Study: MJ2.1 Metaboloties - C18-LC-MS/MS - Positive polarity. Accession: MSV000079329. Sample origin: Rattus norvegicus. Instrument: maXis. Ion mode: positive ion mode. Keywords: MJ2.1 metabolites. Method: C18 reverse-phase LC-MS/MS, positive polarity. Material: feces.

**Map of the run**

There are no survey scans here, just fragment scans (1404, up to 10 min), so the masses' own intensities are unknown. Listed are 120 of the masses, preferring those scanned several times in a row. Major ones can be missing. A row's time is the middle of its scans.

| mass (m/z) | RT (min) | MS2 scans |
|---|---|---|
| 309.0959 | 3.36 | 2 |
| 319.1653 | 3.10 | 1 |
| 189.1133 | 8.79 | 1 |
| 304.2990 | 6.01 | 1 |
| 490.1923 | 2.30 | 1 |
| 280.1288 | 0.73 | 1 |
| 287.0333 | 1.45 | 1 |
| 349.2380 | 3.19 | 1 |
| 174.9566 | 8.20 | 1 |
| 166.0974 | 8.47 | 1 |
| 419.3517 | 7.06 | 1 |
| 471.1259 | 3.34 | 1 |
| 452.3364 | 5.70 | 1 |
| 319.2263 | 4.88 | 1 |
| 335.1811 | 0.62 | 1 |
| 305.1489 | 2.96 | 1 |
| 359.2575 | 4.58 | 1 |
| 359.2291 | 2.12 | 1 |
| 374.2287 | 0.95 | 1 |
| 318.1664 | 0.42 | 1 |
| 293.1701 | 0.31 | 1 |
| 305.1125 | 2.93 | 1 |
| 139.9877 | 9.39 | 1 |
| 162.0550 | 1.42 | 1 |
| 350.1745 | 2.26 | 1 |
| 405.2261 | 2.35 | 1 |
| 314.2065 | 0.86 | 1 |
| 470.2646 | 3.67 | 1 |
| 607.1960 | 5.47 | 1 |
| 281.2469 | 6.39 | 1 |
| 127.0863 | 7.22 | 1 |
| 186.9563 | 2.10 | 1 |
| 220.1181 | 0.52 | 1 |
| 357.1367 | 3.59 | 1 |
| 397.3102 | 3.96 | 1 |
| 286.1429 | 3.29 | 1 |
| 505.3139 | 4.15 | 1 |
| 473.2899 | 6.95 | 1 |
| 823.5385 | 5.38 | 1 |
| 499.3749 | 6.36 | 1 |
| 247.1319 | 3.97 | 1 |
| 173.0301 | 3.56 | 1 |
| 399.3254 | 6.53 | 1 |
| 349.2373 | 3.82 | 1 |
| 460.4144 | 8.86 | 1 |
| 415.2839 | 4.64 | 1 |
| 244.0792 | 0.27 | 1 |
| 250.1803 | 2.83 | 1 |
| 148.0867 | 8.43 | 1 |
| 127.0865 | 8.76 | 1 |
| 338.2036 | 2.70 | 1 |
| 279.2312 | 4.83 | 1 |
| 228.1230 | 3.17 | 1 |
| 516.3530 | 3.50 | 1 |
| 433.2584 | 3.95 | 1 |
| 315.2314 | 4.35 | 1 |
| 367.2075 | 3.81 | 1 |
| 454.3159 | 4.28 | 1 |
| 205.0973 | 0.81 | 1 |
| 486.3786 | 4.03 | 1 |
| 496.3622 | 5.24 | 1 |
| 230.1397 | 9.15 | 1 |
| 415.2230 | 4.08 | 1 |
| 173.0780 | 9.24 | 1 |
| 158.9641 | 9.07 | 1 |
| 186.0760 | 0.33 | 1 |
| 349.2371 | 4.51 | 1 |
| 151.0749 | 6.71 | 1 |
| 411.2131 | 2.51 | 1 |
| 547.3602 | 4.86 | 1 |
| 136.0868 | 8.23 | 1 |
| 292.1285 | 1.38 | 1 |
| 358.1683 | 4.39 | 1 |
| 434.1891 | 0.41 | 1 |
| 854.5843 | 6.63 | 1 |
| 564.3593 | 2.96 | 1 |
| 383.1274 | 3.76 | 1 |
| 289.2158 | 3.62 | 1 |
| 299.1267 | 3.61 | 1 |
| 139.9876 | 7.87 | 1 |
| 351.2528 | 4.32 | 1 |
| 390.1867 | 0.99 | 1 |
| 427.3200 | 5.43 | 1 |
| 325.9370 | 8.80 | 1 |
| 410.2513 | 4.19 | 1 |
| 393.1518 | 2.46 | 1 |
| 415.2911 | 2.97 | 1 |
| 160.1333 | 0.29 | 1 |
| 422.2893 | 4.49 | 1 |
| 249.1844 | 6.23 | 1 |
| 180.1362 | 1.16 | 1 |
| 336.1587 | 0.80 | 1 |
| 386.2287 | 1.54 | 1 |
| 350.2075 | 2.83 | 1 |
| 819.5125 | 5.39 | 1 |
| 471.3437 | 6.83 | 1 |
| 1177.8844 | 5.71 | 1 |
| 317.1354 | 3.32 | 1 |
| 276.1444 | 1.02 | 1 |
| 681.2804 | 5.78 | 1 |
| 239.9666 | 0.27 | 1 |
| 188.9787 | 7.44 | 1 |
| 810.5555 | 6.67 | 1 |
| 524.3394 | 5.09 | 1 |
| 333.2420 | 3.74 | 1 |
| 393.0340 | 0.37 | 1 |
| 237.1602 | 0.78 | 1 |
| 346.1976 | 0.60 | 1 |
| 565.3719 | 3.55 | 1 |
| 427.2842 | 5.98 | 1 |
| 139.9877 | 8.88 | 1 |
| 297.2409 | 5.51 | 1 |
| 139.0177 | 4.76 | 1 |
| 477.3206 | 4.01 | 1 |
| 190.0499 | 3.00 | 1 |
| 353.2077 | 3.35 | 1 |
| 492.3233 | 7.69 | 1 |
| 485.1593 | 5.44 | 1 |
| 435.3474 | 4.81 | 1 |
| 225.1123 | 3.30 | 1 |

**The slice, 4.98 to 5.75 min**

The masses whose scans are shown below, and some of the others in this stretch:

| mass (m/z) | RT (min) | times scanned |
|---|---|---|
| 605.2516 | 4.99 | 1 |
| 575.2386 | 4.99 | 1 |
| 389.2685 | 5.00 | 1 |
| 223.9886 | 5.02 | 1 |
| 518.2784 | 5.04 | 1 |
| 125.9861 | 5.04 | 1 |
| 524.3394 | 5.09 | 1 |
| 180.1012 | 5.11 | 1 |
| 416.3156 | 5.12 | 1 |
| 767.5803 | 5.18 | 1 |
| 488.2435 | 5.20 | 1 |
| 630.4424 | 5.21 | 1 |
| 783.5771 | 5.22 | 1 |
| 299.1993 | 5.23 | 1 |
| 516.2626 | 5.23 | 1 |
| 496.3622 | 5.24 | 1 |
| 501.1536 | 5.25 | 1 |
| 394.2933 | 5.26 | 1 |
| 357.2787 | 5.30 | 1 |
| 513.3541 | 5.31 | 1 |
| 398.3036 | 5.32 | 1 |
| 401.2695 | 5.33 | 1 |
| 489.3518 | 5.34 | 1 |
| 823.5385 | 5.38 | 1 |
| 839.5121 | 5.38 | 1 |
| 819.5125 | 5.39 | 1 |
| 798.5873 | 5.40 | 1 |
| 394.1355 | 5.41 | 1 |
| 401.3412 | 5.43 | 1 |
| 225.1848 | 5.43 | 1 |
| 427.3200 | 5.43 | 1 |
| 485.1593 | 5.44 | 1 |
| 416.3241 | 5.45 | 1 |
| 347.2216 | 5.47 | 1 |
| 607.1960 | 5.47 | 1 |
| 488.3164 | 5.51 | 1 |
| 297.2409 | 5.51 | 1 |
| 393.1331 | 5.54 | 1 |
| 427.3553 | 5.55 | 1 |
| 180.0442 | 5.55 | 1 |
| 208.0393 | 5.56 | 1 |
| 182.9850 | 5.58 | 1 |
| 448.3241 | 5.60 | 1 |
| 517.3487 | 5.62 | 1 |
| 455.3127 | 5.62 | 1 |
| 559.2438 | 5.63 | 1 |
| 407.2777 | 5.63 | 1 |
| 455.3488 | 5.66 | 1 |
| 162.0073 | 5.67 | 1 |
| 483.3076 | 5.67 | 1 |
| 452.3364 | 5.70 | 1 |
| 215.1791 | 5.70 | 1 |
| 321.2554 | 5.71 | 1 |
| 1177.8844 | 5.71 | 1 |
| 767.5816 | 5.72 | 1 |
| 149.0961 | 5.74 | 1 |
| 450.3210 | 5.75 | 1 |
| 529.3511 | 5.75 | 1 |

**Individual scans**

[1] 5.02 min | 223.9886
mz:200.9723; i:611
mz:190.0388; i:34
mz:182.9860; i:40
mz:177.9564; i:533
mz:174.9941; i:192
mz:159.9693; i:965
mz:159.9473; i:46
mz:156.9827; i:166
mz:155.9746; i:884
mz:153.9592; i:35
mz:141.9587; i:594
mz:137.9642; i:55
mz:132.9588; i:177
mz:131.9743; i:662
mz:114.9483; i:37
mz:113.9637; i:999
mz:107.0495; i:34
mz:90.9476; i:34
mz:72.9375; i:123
Reads as inorganic or metal-containing ion.

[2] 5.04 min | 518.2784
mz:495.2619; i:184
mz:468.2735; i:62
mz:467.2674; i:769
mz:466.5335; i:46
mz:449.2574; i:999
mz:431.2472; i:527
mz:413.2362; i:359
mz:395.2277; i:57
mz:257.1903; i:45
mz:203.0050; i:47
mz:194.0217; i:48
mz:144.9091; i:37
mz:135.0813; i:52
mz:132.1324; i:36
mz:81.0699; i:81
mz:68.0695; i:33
Low-mass fragments fit 135.0813 C9H11O+, 81.0699 C6H9+. No formula scored well. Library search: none.

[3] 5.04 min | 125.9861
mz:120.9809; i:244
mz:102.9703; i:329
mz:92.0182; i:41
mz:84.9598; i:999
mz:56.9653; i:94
Likely calcium adduct ion: CaC3H4NO2+.

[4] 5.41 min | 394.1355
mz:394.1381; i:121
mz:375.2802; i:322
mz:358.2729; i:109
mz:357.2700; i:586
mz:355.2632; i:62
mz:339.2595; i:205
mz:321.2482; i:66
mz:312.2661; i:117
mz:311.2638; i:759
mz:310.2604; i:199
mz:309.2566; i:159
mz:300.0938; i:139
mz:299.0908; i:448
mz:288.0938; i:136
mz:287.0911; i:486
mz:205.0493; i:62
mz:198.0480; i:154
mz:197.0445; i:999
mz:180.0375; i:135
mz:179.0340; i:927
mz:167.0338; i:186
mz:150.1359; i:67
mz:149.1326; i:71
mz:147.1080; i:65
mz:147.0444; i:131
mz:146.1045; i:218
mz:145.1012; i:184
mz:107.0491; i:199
Low-mass fragments fit 149.1326 C11H17+, 145.1012 C11H13+, 107.0491 C7H7O+. No formula scored well. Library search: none.

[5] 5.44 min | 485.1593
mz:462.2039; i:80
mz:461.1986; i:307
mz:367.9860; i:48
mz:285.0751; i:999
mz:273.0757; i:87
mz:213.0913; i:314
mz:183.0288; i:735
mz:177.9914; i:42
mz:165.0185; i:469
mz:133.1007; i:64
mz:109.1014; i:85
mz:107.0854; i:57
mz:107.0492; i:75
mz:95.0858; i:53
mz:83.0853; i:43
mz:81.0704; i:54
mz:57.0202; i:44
Assigned product ions: 285.0751 C16H13O5+, 213.0913 C14H13O2+, 183.0288 C8H7O5+, 165.0185 C8H5O4+. Ion formula probably C29H25O7+.

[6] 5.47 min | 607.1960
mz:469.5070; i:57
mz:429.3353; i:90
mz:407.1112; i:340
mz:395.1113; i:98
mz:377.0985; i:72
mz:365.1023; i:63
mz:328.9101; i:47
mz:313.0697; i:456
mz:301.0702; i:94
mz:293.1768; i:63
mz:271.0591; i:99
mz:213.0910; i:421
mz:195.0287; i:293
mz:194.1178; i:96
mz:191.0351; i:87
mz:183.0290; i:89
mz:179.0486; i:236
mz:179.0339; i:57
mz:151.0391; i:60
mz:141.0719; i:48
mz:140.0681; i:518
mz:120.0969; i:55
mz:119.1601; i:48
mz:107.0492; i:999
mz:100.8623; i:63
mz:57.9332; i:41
Fragments: 313.0697 C17H13O6+, 107.0492 C7H7O+. Ion C36H31O9+, likely [M+H]+ of C36H30O9; structure open.

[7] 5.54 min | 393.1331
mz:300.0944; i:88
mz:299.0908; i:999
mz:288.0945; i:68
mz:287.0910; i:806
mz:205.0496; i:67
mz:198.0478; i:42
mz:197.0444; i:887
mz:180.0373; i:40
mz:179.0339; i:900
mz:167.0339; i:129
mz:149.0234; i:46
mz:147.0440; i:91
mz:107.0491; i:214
Assigned product ions: 299.0908 C17H15O5+, 287.0910 C16H15O5+, 197.0444 C9H9O5+, 179.0339 C9H7O4+, 167.0339 C8H7O4+, 107.0491 C7H7O+. Ion C23H21O6+, likely [M+H]+ of C23H20O6; structure open. Class: Diarylheptanoids.
Chance of each structure for C23H20O6 [M+H]+: COc1cc(O)c(Cc2ccccc2O)c(O)c1C(=O)C=Cc1ccc(O)cc1 0.17; methylphelligrin A, COc1cc2c(c(O)c1Cc1ccccc1O)C(=O)CC(c1ccc(O)cc1)O2 0.14; Methylphelligrin B, COc1cc(O)c2c(c1Cc1ccccc1O)OC(c1ccc(O)cc1)CC2=O 0.11; COc1cc(O)c(Cc2ccccc2O)c2c1C(=O)CC(c1ccc(O)cc1)O2 (in silico) 0.10; none of these 0.48

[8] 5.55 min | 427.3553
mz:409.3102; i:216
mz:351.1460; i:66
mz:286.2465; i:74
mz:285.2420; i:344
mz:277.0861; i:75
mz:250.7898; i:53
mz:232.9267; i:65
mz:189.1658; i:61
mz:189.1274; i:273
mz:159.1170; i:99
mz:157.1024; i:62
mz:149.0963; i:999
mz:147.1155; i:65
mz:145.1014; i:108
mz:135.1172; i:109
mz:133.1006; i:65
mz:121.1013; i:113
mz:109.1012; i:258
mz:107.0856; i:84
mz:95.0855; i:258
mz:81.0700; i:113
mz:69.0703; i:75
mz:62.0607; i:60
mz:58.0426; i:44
Assigned ions: 189.1274 C13H17O+, 149.0963 C10H13O+, 121.1013 C9H13+, 109.1012 C8H13+, 95.0855 C7H11+, 81.0700 C6H9+. Ion formula probably C29H47O2+.
Chance of each structure for C29H46O2 [M+H]+: Cholesta-3,5-dien-3-ol acetate, CC(=O)OC1=CC2=CCC3C(CCC4(C)C(C(C)CCCC(C)C)CCC34)C2(C)CC1 0.10; CC(C)=CCCC(C)=CCCC(C)CCCC1(C)CCc2c(C)c(O)c(C)c(C)c2O1 0.08; none of these 0.82

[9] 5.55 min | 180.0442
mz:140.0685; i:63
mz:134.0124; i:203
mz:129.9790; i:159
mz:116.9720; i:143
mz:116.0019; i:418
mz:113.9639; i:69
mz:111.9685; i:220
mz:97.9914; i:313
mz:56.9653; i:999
Likely calcium adduct ion: CaC6H10N3O+.

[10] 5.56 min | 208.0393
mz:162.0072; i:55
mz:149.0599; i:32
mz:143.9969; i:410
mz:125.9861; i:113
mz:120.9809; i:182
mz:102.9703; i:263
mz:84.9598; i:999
Likely calcium adduct ion: CaC7H10N3O2+.

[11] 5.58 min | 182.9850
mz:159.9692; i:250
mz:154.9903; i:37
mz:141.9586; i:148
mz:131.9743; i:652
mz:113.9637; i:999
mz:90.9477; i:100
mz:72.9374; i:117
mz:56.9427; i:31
Reads as inorganic or metal-containing ion.

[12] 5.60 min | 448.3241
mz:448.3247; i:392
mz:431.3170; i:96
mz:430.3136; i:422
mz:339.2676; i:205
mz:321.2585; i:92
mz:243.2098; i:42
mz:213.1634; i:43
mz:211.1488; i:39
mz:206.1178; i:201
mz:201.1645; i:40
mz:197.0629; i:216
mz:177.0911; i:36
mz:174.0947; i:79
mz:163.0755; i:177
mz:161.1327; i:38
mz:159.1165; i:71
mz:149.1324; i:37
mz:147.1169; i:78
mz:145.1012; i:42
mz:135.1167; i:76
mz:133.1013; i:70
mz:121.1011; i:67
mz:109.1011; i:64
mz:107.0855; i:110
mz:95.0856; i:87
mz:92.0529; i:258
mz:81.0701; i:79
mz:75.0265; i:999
Losses from the precursor: H2O to 430.3136. Peaks explained: 430.3136 C27H44NOS+, 339.2676 C24H35O+, 206.1178 C12H16NO2+, 197.0629 C10H13O2S+, 92.0529 C3H10NS+, 75.0265 C3H7S+. Tentatively CSCCNC(=O)CCC(C)C1CCC2C3CCC4CC(O)CCC4(C)C3CC(O)C12C (C27H47NO3S, [M+H-H2O]+).
Chance of each structure for C27H47NO3S [M+H-H2O]+: CSCCNC(=O)CCC(C)C1CCC2C3CCC4CC(O)CCC4(C)C3CC(O)C12C 0.60; CSCCNC(=O)CCC(C)C1CCC2C3C(O)CC4CC(O)CCC4(C)C3CCC12C 0.09; none of these 0.31

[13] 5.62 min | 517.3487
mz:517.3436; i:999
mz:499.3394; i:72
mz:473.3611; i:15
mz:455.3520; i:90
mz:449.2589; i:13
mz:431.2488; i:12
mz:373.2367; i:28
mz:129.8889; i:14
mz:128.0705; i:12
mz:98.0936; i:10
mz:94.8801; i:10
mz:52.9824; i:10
Losses from the precursor: H2O to 499.3394. Low-mass fragments fit 128.0705 C6H10NO2+. No formula scored well. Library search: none.

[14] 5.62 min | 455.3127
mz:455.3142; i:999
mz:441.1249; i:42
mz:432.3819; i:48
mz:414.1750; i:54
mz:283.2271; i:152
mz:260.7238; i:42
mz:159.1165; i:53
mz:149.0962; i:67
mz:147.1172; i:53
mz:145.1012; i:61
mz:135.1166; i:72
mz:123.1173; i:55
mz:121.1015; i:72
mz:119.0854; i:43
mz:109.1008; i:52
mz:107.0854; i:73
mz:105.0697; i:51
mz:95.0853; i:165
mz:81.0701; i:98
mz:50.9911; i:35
Assigned product ions: 283.2271 C17H31O3+, 95.0853 C7H11+, 81.0701 C6H9+. Ion formula probably C27H44NaO4+.
Chance of each structure for C27H44O4 [M+Na]+: 1alpha,23S,25-trihydroxycholecalciferol, C=C1C(=CC=C2CCCC3(C)C2CCC3C(C)CC(O)CC(C)(C)O)CC(O)CC1O 0.08; Calcitetrol, C=C1C(=CC=C2CCCC3(C)C2CCC3C(C)CCC(O)C(C)(C)O)CC(O)CC1O 0.06; none of these 0.86

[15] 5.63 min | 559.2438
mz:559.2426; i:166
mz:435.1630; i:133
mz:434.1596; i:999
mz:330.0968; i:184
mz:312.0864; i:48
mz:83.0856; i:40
Ranked ion formulas (unconfirmed): C27H40N2NaO7S+, score 0.19. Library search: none.

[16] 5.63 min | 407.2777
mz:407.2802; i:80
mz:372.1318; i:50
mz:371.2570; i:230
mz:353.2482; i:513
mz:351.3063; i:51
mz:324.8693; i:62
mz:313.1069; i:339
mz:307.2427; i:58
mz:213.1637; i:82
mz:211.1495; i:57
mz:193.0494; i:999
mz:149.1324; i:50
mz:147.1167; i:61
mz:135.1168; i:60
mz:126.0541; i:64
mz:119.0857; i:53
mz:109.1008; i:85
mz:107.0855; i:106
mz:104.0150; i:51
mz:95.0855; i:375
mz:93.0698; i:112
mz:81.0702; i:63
Losses from the precursor: 2 H2O to 371.2570. [M+H]+ of C24H38O5; a weak lead is CC(CCC(=O)O)C1CCC2C3C(=O)C(O)C4CC(O)CCC4(C)C3CCC12C or something close to it. This scan alone may not settle the call.

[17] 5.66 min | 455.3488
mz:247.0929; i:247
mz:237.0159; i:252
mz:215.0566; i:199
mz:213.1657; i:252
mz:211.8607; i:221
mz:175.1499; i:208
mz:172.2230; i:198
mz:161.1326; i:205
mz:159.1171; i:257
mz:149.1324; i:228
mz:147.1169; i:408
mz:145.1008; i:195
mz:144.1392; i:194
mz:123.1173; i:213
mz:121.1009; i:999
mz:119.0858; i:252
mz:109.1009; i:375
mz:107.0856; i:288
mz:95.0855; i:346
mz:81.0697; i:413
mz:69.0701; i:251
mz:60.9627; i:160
Low-mass fragments fit 147.1169 C11H15+, 121.1009 C9H13+, 109.1009 C8H13+, 95.0855 C7H11+, 81.0697 C6H9+. No formula scored well. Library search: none.

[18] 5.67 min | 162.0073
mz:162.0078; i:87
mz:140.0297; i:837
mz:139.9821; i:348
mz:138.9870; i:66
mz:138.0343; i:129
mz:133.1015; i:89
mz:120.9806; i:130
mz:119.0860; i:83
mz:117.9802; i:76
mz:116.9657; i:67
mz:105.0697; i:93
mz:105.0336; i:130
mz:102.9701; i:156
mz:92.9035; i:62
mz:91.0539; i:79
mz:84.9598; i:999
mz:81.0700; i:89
Reads as inorganic or metal-containing ion.

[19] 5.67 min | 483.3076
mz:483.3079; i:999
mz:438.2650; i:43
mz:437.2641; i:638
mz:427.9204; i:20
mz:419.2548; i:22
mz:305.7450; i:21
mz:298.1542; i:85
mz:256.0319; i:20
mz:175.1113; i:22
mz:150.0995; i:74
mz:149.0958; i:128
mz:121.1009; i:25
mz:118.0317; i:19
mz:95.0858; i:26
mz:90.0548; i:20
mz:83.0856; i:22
The ion is C28H44NaO5+. Another ion of the same compound would help confirm this.

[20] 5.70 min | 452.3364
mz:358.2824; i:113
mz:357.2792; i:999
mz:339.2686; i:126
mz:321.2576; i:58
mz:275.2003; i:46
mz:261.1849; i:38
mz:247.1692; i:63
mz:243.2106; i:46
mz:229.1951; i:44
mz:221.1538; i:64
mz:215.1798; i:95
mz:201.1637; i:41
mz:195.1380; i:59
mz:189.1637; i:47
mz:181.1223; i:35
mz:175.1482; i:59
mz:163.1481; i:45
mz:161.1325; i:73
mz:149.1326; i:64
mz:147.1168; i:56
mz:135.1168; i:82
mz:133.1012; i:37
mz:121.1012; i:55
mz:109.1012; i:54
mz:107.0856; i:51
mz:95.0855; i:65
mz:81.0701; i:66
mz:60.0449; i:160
Assigned product ions: 357.2792 C24H37O2+, 339.2686 C24H35O+, 215.1798 C16H23+, 135.1168 C10H15+. Ion C26H46NO5+, likely [M+NH4]+ of C26H42O5; structure open.
Chance of each structure for C26H42O5 [M+NH4]+: CC(=O)OC1CC2CC(O)CCC2(C)C2CCC3(C)C(C(C)CCC(=O)O)CCC3C12 0.11; CC(=O)OC1CCC2(C)C(CCC3C2CC(O)C2(C)C(C(C)CCC(=O)O)CCC32)C1 0.10; CC(=O)OC1CCC2(C)C(C1)CC(O)C1C2CCC2(C)C(C(C)CCC(=O)O)CCC12 0.09; CC(=O)OC1CC2C(CCC3CC(O)CCC32C)C2CCC(C(C)CCC(=O)O)C12C 0.05; none of these 0.65

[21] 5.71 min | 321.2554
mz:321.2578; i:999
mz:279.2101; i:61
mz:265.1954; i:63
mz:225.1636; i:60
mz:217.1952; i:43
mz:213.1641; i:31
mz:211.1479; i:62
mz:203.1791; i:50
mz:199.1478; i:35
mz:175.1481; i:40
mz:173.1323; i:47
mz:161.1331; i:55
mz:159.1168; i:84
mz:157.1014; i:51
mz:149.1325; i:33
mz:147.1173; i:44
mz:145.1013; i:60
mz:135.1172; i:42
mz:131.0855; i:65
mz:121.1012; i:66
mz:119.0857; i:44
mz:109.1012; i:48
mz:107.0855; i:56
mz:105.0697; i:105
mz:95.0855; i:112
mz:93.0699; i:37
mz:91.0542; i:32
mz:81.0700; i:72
Low-mass fragments fit 159.1168 C12H15+, 121.1012 C9H13+, 105.0697 C8H9+, 95.0855 C7H11+, 81.0700 C6H9+. No formula scored well. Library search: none.

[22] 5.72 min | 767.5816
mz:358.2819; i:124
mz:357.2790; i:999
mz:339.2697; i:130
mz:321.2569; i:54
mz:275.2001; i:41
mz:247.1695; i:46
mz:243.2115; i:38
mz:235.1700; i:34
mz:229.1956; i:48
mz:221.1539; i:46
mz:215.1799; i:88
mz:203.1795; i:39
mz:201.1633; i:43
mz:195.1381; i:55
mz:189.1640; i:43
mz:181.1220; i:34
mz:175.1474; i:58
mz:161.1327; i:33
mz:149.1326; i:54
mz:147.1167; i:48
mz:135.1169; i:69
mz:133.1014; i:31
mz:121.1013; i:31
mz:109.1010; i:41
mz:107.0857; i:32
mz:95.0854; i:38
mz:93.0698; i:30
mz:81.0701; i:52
Peaks explained: 357.2790 C24H37O2+, 339.2697 C24H35O+. [M+H]+ of C48H78O7; a weak lead is CC(CCC(=O)OC1CCC2(C)C(CCC3C2CC(O)C2(C)C(C(C)CCC(=O)O)CCC32)C1)C1CCC2C3CCC4CC(O)CCC4(C)C3CC(O)C12C or something close to it. Class: Steroids and steroid derivatives.

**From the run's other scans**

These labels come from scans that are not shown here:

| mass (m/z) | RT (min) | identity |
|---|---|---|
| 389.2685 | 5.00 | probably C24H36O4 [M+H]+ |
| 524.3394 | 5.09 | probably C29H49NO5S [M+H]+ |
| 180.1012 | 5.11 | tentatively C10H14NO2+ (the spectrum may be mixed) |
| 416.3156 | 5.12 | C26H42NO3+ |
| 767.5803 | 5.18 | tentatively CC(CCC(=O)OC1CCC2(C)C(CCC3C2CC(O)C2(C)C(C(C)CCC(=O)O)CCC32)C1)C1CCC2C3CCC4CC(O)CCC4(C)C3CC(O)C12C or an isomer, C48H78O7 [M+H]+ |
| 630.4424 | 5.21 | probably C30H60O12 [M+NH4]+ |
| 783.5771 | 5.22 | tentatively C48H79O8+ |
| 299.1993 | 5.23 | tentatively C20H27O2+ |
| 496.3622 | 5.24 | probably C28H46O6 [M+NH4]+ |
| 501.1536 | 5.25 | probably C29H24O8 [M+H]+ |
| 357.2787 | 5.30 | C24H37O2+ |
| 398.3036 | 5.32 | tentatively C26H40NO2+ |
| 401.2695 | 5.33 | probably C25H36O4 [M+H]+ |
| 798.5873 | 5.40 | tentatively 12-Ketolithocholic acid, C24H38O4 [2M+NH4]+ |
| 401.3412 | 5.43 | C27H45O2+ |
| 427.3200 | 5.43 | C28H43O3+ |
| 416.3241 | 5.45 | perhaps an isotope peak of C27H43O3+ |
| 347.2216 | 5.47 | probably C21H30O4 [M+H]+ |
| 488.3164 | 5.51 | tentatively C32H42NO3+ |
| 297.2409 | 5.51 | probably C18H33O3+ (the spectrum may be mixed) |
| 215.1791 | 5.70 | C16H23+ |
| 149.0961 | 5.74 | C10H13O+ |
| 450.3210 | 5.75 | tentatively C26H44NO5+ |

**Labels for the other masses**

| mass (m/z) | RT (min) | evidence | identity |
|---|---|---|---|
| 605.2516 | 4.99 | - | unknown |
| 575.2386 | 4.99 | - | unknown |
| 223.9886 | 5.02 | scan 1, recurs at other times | probably an inorganic or metal-containing ion (perhaps background, or a peak's tail) |
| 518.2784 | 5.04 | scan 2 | unknown |
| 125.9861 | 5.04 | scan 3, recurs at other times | probably a calcium adduct ion (perhaps background, or a peak's tail) |
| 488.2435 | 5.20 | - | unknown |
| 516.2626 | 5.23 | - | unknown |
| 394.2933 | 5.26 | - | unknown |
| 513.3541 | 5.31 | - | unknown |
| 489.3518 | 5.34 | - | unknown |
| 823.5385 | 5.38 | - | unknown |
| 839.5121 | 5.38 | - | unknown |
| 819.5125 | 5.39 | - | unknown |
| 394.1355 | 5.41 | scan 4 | unknown |
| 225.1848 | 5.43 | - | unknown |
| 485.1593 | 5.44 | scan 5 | tentatively C29H25O7+ |
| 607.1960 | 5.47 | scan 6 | probably C36H30O9 [M+H]+ |
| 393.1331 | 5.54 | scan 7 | probably C23H20O6 [M+H]+ |
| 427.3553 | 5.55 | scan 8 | tentatively C29H47O2+ |
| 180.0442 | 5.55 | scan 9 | probably a calcium adduct ion |
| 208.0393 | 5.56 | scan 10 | probably a calcium adduct ion |
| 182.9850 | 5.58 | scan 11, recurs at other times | probably an inorganic or metal-containing ion (perhaps background, or a peak's tail) |
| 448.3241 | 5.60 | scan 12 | tentatively CSCCNC(=O)CCC(C)C1CCC2C3CCC4CC(O)CCC4(C)C3CC(O)C12C, C27H47NO3S [M+H-H2O]+ |
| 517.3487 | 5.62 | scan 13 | unknown |
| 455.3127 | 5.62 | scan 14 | tentatively C27H44NaO4+ |
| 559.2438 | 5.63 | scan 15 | unknown |
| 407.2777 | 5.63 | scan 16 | tentatively CC(CCC(=O)O)C1CCC2C3C(=O)C(O)C4CC(O)CCC4(C)C3CCC12C or an isomer, C24H38O5 [M+H]+ |
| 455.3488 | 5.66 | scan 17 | unknown |
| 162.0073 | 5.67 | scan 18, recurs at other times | probably an inorganic or metal-containing ion (perhaps background, or a peak's tail) |
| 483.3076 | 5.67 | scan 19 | probably C28H44NaO5+ |
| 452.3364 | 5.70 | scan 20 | probably C26H42O5 [M+NH4]+ |
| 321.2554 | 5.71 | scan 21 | unknown |
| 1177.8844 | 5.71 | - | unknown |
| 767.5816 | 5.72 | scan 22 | tentatively CC(CCC(=O)OC1CCC2(C)C(CCC3C2CC(O)C2(C)C(C(C)CCC(=O)O)CCC32)C1)C1CCC2C3CCC4CC(O)CCC4(C)C3CC(O)C12C or an isomer, C48H78O7 [M+H]+ |
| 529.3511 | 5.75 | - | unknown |